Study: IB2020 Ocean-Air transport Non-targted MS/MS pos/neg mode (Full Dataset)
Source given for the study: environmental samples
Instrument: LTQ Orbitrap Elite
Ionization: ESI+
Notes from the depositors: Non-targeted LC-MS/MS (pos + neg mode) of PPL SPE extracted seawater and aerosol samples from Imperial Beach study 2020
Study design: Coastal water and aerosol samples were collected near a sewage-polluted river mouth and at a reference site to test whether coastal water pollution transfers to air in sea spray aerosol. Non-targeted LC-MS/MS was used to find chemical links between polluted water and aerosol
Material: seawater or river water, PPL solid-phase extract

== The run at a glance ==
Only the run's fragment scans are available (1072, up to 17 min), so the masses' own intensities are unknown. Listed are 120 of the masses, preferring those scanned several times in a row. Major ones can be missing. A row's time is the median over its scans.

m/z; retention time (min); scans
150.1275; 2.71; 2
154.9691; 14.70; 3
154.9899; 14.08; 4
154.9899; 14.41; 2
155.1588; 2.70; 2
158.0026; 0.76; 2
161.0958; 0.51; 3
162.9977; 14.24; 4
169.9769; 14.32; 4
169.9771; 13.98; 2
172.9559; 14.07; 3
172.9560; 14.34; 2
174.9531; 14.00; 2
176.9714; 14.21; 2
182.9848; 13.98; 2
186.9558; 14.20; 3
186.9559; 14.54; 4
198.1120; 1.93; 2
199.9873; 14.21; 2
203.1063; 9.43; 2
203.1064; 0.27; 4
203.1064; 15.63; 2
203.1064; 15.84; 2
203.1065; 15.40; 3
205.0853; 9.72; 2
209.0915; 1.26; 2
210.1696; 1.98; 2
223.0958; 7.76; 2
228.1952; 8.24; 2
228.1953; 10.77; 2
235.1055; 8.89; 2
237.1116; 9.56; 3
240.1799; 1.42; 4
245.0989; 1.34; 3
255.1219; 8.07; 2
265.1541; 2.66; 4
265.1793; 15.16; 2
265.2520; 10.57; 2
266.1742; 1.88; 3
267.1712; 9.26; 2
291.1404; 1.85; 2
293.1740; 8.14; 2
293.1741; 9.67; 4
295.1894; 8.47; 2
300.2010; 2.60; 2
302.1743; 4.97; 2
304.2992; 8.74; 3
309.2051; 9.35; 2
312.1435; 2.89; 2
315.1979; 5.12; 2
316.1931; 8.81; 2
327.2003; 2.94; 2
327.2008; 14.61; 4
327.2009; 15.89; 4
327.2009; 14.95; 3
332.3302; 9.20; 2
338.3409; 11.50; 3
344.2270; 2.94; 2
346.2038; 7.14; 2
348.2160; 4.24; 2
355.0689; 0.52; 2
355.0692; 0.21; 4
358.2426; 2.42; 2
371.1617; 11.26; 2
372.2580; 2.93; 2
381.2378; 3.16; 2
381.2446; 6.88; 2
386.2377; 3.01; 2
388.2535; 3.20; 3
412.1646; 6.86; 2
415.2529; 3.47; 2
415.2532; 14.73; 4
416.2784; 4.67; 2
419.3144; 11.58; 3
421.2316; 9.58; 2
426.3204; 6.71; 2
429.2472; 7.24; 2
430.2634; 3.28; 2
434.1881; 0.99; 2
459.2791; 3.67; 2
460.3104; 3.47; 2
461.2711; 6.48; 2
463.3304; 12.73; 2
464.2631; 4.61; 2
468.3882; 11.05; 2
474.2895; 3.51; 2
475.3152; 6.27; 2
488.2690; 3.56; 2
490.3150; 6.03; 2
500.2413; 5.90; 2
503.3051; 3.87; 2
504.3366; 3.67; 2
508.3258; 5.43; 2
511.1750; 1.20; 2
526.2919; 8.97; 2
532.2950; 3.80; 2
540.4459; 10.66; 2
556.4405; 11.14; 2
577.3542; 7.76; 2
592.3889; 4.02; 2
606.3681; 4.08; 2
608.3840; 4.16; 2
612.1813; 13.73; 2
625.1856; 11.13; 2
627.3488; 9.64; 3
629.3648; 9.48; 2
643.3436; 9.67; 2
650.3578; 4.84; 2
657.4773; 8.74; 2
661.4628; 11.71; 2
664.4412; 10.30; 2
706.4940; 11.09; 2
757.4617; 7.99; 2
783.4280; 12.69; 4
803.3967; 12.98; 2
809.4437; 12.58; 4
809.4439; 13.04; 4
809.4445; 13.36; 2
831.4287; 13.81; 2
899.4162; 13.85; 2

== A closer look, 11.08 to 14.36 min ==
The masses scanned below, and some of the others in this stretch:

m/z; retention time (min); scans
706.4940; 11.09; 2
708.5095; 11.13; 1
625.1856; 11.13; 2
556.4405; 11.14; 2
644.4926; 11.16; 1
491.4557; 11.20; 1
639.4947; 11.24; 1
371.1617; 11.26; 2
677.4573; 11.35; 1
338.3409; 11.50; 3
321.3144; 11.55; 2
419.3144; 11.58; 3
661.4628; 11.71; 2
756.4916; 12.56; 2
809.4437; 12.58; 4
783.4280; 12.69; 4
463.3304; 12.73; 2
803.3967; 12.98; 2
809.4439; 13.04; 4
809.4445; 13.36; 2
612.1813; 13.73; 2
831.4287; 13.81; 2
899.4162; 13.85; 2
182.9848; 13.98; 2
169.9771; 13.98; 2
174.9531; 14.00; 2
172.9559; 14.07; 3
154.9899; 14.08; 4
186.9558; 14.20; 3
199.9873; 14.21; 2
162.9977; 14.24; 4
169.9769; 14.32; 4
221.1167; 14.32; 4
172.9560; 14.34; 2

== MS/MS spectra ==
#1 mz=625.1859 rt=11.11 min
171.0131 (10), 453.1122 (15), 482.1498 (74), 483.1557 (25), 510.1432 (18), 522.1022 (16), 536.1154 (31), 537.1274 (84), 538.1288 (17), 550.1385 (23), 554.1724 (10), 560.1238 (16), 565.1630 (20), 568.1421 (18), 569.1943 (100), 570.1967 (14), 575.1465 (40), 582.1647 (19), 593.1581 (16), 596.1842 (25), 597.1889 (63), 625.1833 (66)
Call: Best formula C29H27ClF2N8O4 as [M+H]+; not identified further.
Annotated peaks:
- m/z 171.0131 C4H3N4O4+
- m/z 522.1022 C28H15ClF2N7+
- m/z 537.1274 C25H21ClFN7O4+•
- m/z 554.1724 C28H27ClF2N5O3+
- m/z 560.1238 C27H19ClF2N8O2+•
- m/z 565.1630 C27H24ClF2N8O2+
- m/z 569.1943 C27H28ClF2N8O2+
- m/z 575.1465 C28H22ClF2N8O2+
- m/z 582.1647 C27H25ClF2N8O3+•
- m/z 593.1581 C28H24ClF2N8O3+
- m/z 597.1889 C28H28ClF2N8O3+
- m/z 625.1833 precursor

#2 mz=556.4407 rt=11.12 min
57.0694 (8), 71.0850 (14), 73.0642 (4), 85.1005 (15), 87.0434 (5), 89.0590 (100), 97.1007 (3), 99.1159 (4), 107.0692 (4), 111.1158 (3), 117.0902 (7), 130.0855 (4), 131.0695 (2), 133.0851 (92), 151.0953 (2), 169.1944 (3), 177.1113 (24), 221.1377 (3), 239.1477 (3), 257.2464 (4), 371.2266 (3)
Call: [M+NH4]+ of C28H58O9; a weak lead is Octaethylene glycol monododecyl ether, CCCCCCCCCCCCOCCOCCOCCOCCOCCOCCOCCOCCO or something close to it. (p = 0.57).
Annotated peaks:
- m/z 57.0694 C4H9+
- m/z 71.0850 C5H11+
- m/z 73.0642 C4H9O+
- m/z 85.1005 C6H13+
- m/z 87.0434 C4H7O2+
- m/z 89.0590 C4H9O2+
- m/z 99.1159 C7H15+
- m/z 107.0692 C4H11O3+
- m/z 117.0902 C6H13O2+
- m/z 133.0851 C6H13O3+
- m/z 177.1113 C8H17O4+

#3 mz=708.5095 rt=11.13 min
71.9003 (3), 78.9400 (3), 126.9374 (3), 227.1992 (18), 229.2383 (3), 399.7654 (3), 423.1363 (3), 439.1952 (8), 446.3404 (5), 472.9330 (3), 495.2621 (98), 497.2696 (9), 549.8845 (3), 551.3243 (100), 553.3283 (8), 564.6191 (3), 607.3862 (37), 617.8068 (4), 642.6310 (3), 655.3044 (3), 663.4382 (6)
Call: Ranked ion formulas (unconfirmed): C44H71NO4P+ 0.15. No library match.

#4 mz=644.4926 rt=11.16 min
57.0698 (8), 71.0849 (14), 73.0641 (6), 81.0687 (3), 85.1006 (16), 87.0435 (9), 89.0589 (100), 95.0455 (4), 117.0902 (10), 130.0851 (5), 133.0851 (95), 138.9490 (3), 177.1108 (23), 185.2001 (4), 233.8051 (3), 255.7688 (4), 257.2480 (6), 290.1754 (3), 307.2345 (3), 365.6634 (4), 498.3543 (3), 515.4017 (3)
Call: [M+NH4]+ of C32H66O11; a weak lead is CCCCCCCCCCCCOCCOCCOCCOCCOCCOCCOCCOCCOCCOCCO or something close to it. (p = 0.51). Class: Organooxygen compounds.
Annotated peaks:
- m/z 57.0698 C4H9+
- m/z 71.0849 C5H11+
- m/z 73.0641 C4H9O+
- m/z 85.1006 C6H13+
- m/z 87.0435 C4H7O2+
- m/z 89.0589 C4H9O2+
- m/z 117.0902 C6H13O2+
- m/z 133.0851 C6H13O3+
- m/z 177.1108 C8H17O4+

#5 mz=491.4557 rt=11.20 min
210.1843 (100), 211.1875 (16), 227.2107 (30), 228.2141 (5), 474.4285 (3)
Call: Ion formula C31H59N2O2+; adduct and structure open. (p = 0.95).
Annotated peaks:
- m/z 210.1843 C13H24NO+
- m/z 227.2107 C13H27N2O+

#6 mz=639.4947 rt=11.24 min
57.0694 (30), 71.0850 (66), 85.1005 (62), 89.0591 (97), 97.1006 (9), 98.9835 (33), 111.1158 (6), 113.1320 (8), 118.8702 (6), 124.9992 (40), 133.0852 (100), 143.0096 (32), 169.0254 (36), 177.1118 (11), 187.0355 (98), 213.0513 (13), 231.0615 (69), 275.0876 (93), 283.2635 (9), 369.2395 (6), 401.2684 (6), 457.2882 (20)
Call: C34H72O8P+; most likely C34H71O8P as [M+H]+. No structure assigned. (p = 0.78). Class: Organic phosphoric acids and derivatives.
Annotated peaks:
- m/z 57.0694 C4H9+
- m/z 71.0850 C5H11+
- m/z 85.1005 C6H13+
- m/z 97.1006 C7H13+
- m/z 98.9835 H4O4P+
- m/z 111.1158 C8H15+
- m/z 113.1320 C8H17+
- m/z 124.9992 C2H6O4P+
- m/z 143.0096 C2H8O5P+
- m/z 169.0254 C4H10O5P+
- m/z 187.0355 C4H12O6P+
- m/z 213.0513 C6H14O6P+
- m/z 231.0615 C6H16O7P+
- m/z 275.0876 C8H20O8P+

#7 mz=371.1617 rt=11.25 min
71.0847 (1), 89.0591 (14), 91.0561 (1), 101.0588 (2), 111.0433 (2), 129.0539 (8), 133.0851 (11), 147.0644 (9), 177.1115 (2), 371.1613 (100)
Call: Reads as siloxane background ion. A better scan would help confirm this. (p = 0.93)

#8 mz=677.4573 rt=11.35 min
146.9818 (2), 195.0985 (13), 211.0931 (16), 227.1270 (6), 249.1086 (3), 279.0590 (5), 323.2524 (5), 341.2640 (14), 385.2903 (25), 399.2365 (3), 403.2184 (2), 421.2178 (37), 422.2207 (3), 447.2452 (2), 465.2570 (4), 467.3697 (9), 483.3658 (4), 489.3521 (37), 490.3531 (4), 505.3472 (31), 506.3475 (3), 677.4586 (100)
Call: Tentative composition C37H66NaO9+.
Annotated peaks:
- m/z 195.0985 C9H16NaO3+
- m/z 211.0931 C9H16NaO4+
- m/z 227.1270 C12H19O4+
- m/z 249.1086 C12H18NaO4+
- m/z 341.2640 C18H38NaO4+
- m/z 385.2903 C20H42NaO5+
- m/z 421.2178 C21H34NaO7+
- m/z 467.3697 C28H51O5+
- m/z 483.3658 C28H51O6+
- m/z 489.3521 C28H50NaO5+
- m/z 505.3472 C28H50NaO6+
- m/z 677.4586 precursor

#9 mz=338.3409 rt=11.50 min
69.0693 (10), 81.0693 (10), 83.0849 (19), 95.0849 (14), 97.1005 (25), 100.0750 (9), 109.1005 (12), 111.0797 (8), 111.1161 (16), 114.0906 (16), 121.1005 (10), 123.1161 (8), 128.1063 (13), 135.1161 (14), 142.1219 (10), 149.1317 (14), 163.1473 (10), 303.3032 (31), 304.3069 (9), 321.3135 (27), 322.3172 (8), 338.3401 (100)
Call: [M+H]+ of FA 22:1 amide, C22H43NO; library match, given at the level the spectrum supports.
Annotated peaks:
- m/z 69.0693 C5H9+
- m/z 81.0693 C6H9+
- m/z 83.0849 C6H11+
- m/z 95.0849 C7H11+
- m/z 97.1005 C7H13+
- m/z 100.0750 C5H10NO+
- m/z 109.1005 C8H13+
- m/z 111.0797 C7H11O+
- m/z 111.1161 C8H15+
- m/z 114.0906 C6H12NO+
- m/z 121.1005 C9H13+
- m/z 123.1161 C9H15+
- m/z 128.1063 C7H14NO+
- m/z 135.1161 C10H15+
- m/z 142.1219 C8H16NO+
- m/z 149.1317 C11H17+
- m/z 163.1473 C12H19+
- m/z 303.3032 C22H39+
- m/z 321.3135 C22H41O+
- m/z 338.3401 precursor

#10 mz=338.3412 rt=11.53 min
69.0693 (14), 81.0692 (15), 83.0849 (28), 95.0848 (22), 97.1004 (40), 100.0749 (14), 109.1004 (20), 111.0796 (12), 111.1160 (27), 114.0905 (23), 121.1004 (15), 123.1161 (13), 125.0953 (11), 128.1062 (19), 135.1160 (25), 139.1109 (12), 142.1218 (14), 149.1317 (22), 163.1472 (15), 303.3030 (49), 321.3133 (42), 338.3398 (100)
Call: C22H43NO, seen as [M+H]+: FA 22:1 amide.
Annotated peaks:
- m/z 81.0692 C6H9+
- m/z 83.0849 C6H11+
- m/z 95.0848 C7H11+
- m/z 97.1004 C7H13+
- m/z 100.0749 C5H10NO+
- m/z 109.1004 C8H13+
- m/z 111.0796 C7H11O+
- m/z 111.1160 C8H15+
- m/z 114.0905 C6H12NO+
- m/z 121.1004 C9H13+
- m/z 123.1161 C9H15+
- m/z 125.0953 C8H13O+
- m/z 128.1062 C7H14NO+
- m/z 135.1160 C10H15+
- m/z 139.1109 C9H15O+
- m/z 142.1218 C8H16NO+
- m/z 149.1317 C11H17+
- m/z 163.1472 C12H19+
- m/z 303.3030 C22H39+
- m/z 321.3133 C22H41O+
- m/z 338.3398 precursor

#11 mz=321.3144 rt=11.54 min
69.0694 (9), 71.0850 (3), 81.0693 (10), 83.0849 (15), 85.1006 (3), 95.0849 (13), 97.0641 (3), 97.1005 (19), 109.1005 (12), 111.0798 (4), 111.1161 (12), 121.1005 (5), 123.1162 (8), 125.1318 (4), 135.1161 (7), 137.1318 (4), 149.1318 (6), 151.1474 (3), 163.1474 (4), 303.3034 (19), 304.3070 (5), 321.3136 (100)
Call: Elutes with scan 9, and together they fit one molecule, C22H43NO, as [M+H]+ there and [M+H-NH3]+ here. That would make the ion C22H41O+.
Annotated peaks:
- m/z 69.0694 C5H9+
- m/z 71.0850 C5H11+
- m/z 81.0693 C6H9+
- m/z 83.0849 C6H11+
- m/z 85.1006 C6H13+
- m/z 95.0849 C7H11+
- m/z 97.0641 C6H9O+
- m/z 97.1005 C7H13+
- m/z 109.1005 C8H13+
- m/z 111.0798 C7H11O+
- m/z 111.1161 C8H15+
- m/z 121.1005 C9H13+
- m/z 123.1162 C9H15+
- m/z 125.1318 C9H17+
- m/z 135.1161 C10H15+
- m/z 137.1318 C10H17+
- m/z 149.1318 C11H17+
- m/z 151.1474 C11H19+
- m/z 163.1474 C12H19+
- m/z 303.3034 C22H39+
- m/z 321.3136 precursor

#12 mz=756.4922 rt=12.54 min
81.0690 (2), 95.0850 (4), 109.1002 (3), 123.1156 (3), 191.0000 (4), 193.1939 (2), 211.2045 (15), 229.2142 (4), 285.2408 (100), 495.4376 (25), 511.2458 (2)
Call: sulfoquinovosyldiacylglycerol; SQDG 14:0_14:0; C37H70O12S; [M+NH4]+.
Annotated peaks:
- m/z 95.0850 C7H11+
- m/z 191.0000 C6H7O5S+
- m/z 211.2045 C14H27O+
- m/z 229.2142 C14H29O2+
- m/z 285.2408 C17H33O3+
- m/z 495.4376 C31H59O4+

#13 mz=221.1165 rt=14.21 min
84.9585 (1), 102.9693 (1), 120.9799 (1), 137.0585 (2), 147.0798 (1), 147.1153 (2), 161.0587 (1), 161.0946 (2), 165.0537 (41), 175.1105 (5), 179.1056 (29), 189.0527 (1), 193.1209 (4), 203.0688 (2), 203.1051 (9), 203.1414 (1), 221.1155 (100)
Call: Ion formula C13H17O3+; adduct and structure open. (p = 1.00).
Annotated peaks:
- m/z 137.0585 C8H9O2+
- m/z 161.0946 C11H13O+
- m/z 165.0537 C9H9O3+
- m/z 175.1105 C12H15O+
- m/z 179.1056 C11H15O2+
- m/z 193.1209 C12H17O2+
- m/z 203.1051 C13H15O2+
- m/z 221.1155 precursor

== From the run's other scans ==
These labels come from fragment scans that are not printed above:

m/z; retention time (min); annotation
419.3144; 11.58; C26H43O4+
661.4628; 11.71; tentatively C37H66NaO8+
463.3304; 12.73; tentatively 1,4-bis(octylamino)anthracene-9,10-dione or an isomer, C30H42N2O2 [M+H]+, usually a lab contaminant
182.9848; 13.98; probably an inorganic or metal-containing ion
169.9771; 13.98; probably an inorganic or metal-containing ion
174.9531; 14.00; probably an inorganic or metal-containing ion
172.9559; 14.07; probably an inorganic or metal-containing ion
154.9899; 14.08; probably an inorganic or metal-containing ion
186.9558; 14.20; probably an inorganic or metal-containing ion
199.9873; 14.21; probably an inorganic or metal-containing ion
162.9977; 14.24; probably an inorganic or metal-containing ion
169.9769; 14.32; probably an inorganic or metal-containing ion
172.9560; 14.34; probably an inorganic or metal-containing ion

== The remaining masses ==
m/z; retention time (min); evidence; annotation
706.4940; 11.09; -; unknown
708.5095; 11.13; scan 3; unknown
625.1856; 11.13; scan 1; probably C29H27ClF2N8O4 [M+H]+
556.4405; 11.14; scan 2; tentatively Octaethylene glycol monododecyl ether or an isomer, C28H58O9 [M+NH4]+, usually a lab contaminant
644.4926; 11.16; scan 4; tentatively CCCCCCCCCCCCOCCOCCOCCOCCOCCOCCOCCOCCOCCOCCO or an isomer, C32H66O11 [M+NH4]+, usually a lab contaminant
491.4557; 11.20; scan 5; C31H59N2O2+
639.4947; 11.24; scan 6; probably C34H71O8P [M+H]+
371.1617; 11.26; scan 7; probably a siloxane background ion
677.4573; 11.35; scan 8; tentatively C37H66NaO9+
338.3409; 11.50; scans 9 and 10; putatively FA 22:1 amide, C22H43NO [M+H]+, usually a lab contaminant
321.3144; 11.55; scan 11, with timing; probably [M+H-NH3]+ of the molecule that gives 338.3409 (putatively FA 22:1 amide), usually a lab contaminant
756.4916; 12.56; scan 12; SQDG 14:0_14:0, C37H70O12S [M+NH4]+
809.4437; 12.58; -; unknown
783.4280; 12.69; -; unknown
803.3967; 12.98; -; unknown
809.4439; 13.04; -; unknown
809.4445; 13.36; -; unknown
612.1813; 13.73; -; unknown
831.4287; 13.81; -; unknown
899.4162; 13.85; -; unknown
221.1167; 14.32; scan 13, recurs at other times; C13H17O3+ (perhaps background, or a peak's tail)

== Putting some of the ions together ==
- At 11.50 min, 2 masses probably come from one molecule, putatively FA 22:1 amide (C22H43NO), usually a lab contaminant: 338.3409 [M+H]+ and 321.3144 [M+H-NH3]+.